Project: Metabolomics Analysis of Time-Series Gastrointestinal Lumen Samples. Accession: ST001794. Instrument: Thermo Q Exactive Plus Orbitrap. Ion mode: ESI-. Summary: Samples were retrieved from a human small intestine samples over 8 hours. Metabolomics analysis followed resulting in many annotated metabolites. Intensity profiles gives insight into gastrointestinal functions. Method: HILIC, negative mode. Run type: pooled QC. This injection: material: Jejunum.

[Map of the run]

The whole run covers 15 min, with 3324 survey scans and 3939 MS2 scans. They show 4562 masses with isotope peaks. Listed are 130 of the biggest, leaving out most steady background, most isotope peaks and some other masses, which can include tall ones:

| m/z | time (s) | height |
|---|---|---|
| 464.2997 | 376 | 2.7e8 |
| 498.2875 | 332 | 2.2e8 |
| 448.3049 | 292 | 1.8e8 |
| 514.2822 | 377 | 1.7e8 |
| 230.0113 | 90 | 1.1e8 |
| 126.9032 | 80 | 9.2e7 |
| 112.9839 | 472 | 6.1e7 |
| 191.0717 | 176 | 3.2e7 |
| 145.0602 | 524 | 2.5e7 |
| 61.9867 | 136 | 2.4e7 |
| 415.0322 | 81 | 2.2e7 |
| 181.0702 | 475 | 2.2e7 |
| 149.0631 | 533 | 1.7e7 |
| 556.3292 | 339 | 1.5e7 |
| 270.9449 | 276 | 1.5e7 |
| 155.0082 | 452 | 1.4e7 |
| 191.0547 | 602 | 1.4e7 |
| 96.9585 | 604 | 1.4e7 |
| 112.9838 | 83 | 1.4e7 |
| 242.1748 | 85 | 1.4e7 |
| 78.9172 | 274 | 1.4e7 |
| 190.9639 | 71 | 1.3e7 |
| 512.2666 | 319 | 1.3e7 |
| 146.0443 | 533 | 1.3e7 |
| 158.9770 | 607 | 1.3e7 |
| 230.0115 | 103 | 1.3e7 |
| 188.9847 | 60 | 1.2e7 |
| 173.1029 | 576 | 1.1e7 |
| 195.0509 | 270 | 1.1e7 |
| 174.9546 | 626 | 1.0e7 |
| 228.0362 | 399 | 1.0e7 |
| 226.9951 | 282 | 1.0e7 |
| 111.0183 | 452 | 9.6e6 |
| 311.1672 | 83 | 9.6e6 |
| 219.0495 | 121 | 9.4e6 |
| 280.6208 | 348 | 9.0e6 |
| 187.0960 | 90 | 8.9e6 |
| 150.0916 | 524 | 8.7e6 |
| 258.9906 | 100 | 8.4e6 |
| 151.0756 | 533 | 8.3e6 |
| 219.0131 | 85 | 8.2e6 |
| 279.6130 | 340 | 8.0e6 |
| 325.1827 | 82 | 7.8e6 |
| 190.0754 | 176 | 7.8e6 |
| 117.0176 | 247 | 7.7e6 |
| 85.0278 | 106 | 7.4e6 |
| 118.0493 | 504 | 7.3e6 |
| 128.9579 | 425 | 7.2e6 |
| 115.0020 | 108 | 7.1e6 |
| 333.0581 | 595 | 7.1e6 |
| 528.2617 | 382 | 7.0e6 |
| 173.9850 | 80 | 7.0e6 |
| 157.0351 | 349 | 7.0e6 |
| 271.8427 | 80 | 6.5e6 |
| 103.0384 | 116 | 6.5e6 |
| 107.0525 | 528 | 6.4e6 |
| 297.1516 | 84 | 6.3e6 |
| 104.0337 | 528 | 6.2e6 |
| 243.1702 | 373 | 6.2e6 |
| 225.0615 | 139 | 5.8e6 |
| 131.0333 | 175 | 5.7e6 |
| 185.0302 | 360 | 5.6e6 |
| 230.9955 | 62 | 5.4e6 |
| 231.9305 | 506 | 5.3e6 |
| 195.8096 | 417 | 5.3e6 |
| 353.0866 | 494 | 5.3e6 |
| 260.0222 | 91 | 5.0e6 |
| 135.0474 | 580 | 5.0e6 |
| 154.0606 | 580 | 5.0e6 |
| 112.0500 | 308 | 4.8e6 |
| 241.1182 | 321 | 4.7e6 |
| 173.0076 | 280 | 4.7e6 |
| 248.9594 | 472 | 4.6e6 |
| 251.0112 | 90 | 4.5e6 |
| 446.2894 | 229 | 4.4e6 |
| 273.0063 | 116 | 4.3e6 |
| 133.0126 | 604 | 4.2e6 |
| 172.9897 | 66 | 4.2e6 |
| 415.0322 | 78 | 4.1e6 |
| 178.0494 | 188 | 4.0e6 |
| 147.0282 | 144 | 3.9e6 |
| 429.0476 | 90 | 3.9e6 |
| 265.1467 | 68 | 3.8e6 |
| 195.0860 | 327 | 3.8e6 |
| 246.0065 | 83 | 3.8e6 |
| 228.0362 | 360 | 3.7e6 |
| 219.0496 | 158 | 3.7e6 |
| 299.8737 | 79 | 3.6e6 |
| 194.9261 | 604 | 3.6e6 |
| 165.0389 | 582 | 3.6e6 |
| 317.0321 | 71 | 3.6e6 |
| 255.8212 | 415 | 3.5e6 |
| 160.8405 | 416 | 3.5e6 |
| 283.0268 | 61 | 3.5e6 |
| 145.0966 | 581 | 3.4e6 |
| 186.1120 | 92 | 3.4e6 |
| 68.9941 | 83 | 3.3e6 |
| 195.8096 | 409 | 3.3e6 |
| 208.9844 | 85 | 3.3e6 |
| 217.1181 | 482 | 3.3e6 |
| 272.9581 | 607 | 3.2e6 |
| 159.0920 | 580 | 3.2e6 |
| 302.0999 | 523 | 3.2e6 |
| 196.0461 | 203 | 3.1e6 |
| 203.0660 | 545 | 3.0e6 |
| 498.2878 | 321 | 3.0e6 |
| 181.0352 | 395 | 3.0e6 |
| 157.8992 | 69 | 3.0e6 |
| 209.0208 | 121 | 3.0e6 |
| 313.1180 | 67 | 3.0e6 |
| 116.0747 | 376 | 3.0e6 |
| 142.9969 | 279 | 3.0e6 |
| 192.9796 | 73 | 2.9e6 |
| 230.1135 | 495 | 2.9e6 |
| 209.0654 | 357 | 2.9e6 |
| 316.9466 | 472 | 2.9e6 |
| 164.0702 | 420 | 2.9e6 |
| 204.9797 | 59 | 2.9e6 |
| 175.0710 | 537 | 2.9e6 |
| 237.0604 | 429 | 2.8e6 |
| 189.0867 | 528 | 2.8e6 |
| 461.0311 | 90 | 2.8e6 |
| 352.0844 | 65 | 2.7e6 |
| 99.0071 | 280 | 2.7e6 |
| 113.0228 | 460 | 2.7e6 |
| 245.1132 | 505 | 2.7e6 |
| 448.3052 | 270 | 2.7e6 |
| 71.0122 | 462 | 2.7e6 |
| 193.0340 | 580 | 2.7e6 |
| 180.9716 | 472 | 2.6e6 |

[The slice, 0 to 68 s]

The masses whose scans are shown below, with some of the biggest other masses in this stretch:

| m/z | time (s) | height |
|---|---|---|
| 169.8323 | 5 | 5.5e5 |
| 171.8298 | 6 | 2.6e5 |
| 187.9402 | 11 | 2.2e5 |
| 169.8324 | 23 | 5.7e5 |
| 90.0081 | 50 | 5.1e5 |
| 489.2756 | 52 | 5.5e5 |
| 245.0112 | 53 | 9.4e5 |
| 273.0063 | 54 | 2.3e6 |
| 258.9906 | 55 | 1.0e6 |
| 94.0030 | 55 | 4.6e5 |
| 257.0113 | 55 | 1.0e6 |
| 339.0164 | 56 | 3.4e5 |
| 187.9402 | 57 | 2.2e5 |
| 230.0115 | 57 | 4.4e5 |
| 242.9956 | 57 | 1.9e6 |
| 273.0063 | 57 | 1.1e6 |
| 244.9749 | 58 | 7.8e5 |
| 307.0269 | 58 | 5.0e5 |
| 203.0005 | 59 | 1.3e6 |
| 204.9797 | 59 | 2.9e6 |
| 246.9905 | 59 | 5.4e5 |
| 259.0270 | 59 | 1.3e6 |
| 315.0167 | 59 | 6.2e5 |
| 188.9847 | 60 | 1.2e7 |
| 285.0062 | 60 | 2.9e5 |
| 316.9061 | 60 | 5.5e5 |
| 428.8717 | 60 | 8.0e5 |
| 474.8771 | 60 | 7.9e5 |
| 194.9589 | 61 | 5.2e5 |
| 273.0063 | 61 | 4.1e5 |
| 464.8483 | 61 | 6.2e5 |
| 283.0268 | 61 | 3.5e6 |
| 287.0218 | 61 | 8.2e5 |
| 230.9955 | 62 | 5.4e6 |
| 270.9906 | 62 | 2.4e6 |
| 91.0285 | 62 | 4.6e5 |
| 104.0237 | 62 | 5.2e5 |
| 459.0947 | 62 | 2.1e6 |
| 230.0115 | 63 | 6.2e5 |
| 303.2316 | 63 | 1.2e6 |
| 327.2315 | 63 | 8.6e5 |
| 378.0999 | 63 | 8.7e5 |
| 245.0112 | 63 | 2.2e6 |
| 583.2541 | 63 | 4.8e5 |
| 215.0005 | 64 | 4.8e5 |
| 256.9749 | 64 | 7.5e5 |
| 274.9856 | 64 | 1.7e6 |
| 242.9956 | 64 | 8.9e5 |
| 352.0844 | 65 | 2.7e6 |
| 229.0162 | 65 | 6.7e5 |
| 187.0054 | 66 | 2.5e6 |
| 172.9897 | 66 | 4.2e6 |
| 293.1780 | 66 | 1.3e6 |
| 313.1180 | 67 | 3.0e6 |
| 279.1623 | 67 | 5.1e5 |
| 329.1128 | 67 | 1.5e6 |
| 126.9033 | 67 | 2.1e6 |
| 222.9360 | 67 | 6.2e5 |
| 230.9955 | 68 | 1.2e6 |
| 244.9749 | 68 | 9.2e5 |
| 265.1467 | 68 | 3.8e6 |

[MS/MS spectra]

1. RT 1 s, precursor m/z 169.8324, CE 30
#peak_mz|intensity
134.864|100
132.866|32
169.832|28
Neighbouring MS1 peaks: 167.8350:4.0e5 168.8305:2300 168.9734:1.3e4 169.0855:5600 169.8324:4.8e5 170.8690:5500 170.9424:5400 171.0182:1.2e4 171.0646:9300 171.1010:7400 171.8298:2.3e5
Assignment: Reads as inorganic or metal-containing ion. A better scan would help confirm this.

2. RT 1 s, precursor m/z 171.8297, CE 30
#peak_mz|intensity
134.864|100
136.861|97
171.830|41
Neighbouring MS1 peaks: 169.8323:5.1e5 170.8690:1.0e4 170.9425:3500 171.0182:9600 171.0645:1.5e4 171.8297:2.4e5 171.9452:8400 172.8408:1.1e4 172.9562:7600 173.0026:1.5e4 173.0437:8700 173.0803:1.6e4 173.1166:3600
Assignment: Reads as inorganic or metal-containing ion. A better scan would help confirm this.

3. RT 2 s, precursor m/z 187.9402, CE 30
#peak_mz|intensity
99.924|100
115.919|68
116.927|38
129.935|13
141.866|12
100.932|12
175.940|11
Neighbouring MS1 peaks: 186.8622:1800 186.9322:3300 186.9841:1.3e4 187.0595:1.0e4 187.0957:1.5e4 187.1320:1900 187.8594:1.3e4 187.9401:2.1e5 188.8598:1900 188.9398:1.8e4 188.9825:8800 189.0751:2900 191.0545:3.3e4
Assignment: Reads as inorganic or metal-containing ion.

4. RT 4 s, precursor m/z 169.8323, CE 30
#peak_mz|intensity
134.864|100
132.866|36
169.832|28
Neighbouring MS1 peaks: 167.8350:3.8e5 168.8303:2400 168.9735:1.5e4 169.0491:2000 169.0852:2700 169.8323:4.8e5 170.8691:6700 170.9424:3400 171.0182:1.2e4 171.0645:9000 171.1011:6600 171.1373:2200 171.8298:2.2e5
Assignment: Reads as inorganic or metal-containing ion. A better scan would help confirm this.

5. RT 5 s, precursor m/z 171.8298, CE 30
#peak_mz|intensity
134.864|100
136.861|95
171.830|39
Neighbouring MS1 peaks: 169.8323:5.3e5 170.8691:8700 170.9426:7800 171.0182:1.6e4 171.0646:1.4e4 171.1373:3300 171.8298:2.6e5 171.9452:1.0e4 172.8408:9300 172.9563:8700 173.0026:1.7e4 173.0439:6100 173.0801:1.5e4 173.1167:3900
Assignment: Reads as inorganic or metal-containing ion. A better scan would help confirm this.

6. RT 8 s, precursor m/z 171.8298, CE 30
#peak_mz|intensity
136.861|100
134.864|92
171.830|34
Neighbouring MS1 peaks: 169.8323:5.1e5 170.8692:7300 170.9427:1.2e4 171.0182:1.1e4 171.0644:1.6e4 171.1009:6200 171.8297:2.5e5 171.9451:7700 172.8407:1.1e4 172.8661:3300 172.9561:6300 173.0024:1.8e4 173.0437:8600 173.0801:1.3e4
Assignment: Reads as inorganic or metal-containing ion. A better scan would help confirm this.

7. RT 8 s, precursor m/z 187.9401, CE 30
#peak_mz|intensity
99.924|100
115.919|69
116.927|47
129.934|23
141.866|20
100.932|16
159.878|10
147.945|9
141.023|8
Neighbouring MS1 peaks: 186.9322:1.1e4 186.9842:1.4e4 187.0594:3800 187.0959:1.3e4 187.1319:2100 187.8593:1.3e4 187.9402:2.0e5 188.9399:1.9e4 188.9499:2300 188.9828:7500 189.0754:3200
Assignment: Reads as inorganic or metal-containing ion.

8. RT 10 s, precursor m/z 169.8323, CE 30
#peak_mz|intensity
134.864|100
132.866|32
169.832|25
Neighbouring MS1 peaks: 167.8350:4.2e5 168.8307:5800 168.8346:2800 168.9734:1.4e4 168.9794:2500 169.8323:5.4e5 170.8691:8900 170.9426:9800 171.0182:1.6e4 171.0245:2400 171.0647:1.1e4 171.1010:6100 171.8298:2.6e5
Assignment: Reads as inorganic or metal-containing ion. A better scan would help confirm this.

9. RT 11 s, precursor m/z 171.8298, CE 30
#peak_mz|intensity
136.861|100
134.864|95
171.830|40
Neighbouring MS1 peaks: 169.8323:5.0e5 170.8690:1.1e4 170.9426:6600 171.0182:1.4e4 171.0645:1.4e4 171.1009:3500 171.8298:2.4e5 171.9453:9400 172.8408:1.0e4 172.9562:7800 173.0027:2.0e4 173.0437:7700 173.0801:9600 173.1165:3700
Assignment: Reads as inorganic or metal-containing ion. A better scan would help confirm this.

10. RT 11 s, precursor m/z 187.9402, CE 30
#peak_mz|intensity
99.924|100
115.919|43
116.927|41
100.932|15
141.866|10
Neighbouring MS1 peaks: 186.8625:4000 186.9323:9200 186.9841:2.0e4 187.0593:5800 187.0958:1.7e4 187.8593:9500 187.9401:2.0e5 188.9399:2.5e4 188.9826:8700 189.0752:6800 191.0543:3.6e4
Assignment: Reads as inorganic or metal-containing ion.

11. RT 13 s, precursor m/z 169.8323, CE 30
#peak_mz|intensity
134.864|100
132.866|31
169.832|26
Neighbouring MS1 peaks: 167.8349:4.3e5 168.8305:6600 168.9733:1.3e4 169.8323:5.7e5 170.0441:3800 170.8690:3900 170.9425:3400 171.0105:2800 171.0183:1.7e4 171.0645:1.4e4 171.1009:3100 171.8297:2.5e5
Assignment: Reads as inorganic or metal-containing ion. A better scan would help confirm this.

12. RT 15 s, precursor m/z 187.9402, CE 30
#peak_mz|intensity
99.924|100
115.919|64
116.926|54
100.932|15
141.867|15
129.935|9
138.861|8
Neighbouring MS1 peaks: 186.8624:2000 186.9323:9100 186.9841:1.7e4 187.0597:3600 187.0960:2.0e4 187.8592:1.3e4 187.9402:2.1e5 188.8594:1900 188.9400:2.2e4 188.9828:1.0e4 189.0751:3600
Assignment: Reads as inorganic or metal-containing ion.

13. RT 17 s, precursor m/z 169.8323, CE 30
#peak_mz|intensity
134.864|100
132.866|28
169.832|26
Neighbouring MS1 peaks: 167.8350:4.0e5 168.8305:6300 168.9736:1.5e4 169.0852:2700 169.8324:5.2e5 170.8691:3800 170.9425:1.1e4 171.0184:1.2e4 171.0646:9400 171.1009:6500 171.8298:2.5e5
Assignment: Reads as inorganic or metal-containing ion. A better scan would help confirm this.

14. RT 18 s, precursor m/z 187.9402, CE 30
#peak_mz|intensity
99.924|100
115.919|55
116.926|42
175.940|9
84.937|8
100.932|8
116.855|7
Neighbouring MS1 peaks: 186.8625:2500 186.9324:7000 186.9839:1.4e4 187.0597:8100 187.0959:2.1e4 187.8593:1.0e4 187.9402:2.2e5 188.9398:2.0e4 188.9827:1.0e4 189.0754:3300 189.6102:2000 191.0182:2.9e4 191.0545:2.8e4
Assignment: Reads as inorganic or metal-containing ion.

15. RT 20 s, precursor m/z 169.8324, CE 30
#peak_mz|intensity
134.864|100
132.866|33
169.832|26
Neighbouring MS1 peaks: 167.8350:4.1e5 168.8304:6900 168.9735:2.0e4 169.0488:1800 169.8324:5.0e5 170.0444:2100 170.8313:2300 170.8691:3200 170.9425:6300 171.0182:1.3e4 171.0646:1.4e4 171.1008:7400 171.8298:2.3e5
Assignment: Reads as inorganic or metal-containing ion. A better scan would help confirm this.

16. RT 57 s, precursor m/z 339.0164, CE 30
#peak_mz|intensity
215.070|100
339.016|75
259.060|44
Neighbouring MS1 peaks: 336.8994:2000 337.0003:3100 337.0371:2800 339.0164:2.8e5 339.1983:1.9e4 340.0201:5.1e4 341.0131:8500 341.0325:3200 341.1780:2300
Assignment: Ion formula probably C14H11O8S-.
Fragment ions:
  215.070 C13H11O3-
  259.060 C14H11O5-
  339.016 C14H11O8S- (precursor)

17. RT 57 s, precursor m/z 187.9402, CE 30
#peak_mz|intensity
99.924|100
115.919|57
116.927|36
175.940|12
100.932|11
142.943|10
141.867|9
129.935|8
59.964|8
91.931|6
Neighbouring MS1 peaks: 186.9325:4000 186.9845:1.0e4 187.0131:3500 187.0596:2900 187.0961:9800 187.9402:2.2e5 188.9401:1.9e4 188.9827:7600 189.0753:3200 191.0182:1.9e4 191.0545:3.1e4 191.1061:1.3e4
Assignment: Reads as inorganic or metal-containing ion.

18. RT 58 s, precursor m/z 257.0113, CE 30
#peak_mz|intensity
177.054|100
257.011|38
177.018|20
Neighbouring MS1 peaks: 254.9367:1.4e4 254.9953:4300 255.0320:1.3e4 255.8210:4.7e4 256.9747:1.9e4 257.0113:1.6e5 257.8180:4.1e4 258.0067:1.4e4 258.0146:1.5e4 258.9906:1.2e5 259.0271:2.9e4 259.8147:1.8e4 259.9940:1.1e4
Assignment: Ion formula probably C10H9O6S-.
Chance of each structure for C10H10O6S [M-H]-:
  methyl 3-(4-sulfooxyphenyl)prop-2-enoate, COC(=O)C=Cc1ccc(OS(=O)(=O)O)cc1 0.09
  (2,2-dimethyl-3-oxo-1-benzofuran-7-yl) hydrogen sulfate, CC1(C)Oc2c(OS(=O)(=O)O)cccc2C1=O 0.03
  none of these 0.88
Fragment ions:
  177.018 C9H5O4-
  177.054 C10H9O3-
  257.011 C10H9O6S- (precursor)

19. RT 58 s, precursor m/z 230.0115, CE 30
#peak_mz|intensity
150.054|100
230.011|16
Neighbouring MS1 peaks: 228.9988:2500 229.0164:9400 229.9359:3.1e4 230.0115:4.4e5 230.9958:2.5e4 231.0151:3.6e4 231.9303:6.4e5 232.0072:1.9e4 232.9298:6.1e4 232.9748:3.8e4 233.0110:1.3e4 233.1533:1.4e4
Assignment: [M-H]- of C8H9NO5S; best candidate, uncertain: Paracetamol sulfate, CC(=O)Nc1ccc(OS(=O)(=O)O)cc1. A better scan would help confirm this.
Chance of each structure for C8H9NO5S [M-H]-:
  Paracetamol sulfate, CC(=O)Nc1ccc(OS(=O)(=O)O)cc1 0.52
  3-methyl-3-nitrocyclohepta-1,4,6-triene-1-sulfonic acid, CC1([N+](=O)[O-])C=CC=CC(S(=O)(=O)O)=C1 0.03
  (3-methoxycarbonylphenyl)sulfamic acid, COC(=O)c1cccc(NS(=O)(=O)O)c1 0.03
  none of these 0.42
Fragment ions:
  150.054 C8H8NO2-
  230.011 C8H8NO5S- (precursor)

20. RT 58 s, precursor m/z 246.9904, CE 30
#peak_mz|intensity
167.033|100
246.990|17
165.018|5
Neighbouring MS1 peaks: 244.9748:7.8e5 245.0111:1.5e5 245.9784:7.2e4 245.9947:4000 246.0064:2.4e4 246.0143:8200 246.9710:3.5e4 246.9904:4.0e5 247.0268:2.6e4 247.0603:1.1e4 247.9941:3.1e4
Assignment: Ion C8H7O7S-, likely [M-H]- of C8H8O7S; structure open.
Chance of each structure for C8H8O7S [M-H]-:
  2,4-dihydroxyacetophenone-5-O-sulfate, CC(=O)c1cc(OS(=O)(=O)O)c(O)cc1O 0.13
  4-methoxy-3-(sulfooxy)benzoic acid, COc1ccc(C(=O)O)cc1OS(=O)(=O)O 0.03
  none of these 0.84
Fragment ions:
  165.018 C8H5O4-
  167.033 C8H7O4-
  246.990 C8H7O7S- (precursor)

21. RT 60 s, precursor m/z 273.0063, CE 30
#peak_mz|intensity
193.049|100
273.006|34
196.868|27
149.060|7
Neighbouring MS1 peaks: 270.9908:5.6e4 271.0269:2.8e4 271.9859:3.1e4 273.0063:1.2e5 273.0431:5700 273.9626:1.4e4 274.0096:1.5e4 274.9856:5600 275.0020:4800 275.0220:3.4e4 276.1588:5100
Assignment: Ion C10H9O7S-, likely [M-H]- of C10H10O7S; structure open. A better scan would help confirm this.
Fragment ions:
  149.060 C9H9O2-
  193.049 C10H9O4-
  273.006 C10H9O7S- (precursor)

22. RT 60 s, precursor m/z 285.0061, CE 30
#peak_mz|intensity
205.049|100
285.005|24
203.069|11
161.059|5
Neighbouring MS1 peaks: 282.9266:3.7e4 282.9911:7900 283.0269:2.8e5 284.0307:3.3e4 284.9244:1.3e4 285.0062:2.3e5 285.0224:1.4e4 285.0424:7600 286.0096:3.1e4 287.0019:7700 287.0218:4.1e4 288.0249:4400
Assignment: Ion C11H9O7S-, likely [M-H]- of C11H10O7S; structure open.
Fragment ions:
  161.059 C10H9O2-
  205.049 C11H9O4-
  285.005 C11H9O7S- (precursor)

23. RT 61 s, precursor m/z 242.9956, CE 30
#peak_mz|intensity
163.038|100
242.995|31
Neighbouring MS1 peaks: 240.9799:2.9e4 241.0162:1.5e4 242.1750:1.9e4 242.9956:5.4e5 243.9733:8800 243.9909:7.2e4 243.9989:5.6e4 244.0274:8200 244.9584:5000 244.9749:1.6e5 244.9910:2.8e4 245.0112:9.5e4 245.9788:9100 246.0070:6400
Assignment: Ion C9H7O6S-, likely [M-H]- of C9H8O6S; structure open. A better scan would help confirm this.
Chance of each structure for C9H8O6S [M-H]-:
  4-Hydroxycinnamic acid sulfate, O=C(O)C=Cc1ccc(OS(=O)(=O)O)cc1 0.18
  none of these 0.82
Fragment ions:
  163.038 C9H7O3-
  242.995 C9H7O6S- (precursor)

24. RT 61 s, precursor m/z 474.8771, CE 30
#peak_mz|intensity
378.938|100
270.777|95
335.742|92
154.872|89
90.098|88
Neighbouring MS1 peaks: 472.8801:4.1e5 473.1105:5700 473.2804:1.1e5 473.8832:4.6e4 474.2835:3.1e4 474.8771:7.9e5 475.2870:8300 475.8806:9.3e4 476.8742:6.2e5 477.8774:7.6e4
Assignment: Reads as inorganic or metal-containing ion.

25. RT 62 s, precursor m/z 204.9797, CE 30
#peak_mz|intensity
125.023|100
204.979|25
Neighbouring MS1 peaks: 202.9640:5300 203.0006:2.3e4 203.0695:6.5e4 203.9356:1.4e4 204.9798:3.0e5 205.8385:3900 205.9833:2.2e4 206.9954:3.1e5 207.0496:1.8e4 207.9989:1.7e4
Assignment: Ion C6H5O6S-, likely [M-H]- of C6H6O6S; structure open.
Chance of each structure for C6H6O6S [M-H]-:
  Pyrogallol-2-O-sulfate, O=S(=O)(O)Oc1c(O)cccc1O 0.09
  Pyrogallol-1-O-sulphate, O=S(=O)(O)Oc1cccc(O)c1O 0.05
  O=S(=O)(O)Oc1cc(O)cc(O)c1 0.05
  none of these 0.81
Fragment ions:
  125.023 C6H5O3-
  204.979 C6H5O6S- (precursor)

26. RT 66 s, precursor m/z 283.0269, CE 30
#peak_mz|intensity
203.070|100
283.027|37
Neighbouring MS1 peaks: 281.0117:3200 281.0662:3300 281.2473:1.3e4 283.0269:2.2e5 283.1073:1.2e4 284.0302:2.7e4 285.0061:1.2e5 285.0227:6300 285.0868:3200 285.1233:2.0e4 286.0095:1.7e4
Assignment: Tentative formulas, best first: C12H11O6S- 0.63. The first would be C12H12O6S as [M-H]-. Precursor loses SO3 to 203.070.

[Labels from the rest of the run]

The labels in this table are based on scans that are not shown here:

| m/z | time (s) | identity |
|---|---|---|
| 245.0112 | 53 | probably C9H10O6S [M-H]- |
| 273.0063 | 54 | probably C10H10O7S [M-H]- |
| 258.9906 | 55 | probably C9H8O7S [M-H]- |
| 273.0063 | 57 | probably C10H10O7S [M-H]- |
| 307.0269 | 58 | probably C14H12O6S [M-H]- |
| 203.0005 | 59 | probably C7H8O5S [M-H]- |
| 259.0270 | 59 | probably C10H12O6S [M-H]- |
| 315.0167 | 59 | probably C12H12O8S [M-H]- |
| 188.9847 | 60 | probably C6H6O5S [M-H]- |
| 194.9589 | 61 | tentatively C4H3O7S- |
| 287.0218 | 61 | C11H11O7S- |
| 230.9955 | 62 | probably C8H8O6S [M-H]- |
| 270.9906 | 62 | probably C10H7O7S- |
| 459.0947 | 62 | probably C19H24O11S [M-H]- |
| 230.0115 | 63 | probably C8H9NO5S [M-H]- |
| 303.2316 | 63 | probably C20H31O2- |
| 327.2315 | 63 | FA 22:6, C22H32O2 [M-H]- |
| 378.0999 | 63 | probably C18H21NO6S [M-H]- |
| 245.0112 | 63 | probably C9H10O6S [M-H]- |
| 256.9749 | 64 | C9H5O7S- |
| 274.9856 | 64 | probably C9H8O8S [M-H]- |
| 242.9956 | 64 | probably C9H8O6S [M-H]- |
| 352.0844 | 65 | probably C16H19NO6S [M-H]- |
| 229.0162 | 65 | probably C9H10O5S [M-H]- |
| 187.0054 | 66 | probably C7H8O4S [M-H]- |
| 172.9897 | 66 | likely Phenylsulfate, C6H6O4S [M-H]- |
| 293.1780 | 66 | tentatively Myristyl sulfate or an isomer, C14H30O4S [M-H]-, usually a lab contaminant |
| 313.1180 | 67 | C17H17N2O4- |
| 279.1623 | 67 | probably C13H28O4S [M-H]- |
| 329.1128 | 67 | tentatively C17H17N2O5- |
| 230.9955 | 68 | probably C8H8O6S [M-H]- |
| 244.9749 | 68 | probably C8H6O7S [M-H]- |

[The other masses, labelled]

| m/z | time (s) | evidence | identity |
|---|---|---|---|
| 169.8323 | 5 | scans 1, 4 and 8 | probably an inorganic or metal-containing ion |
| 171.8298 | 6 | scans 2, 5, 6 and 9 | probably an inorganic or metal-containing ion |
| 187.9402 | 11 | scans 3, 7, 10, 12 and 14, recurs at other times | probably an inorganic or metal-containing ion (perhaps background, or a peak's tail) |
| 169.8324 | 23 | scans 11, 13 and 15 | probably an inorganic or metal-containing ion |
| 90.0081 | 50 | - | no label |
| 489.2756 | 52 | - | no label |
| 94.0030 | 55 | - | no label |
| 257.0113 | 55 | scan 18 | tentatively C10H9O6S- |
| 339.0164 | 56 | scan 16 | tentatively C14H11O8S- |
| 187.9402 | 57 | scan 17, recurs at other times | probably an inorganic or metal-containing ion (perhaps background, or a peak's tail) |
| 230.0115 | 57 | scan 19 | tentatively Paracetamol sulfate, C8H9NO5S [M-H]- |
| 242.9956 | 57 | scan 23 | probably C9H8O6S [M-H]- |
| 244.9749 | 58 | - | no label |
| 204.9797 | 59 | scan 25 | probably C6H6O6S [M-H]- |
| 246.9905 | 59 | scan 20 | probably C8H8O7S [M-H]- |
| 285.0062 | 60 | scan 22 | probably C11H10O7S [M-H]- |
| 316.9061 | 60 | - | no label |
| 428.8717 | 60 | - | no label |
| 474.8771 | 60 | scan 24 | probably an inorganic or metal-containing ion |
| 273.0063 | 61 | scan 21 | probably C10H10O7S [M-H]- |
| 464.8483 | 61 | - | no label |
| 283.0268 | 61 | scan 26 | no label |
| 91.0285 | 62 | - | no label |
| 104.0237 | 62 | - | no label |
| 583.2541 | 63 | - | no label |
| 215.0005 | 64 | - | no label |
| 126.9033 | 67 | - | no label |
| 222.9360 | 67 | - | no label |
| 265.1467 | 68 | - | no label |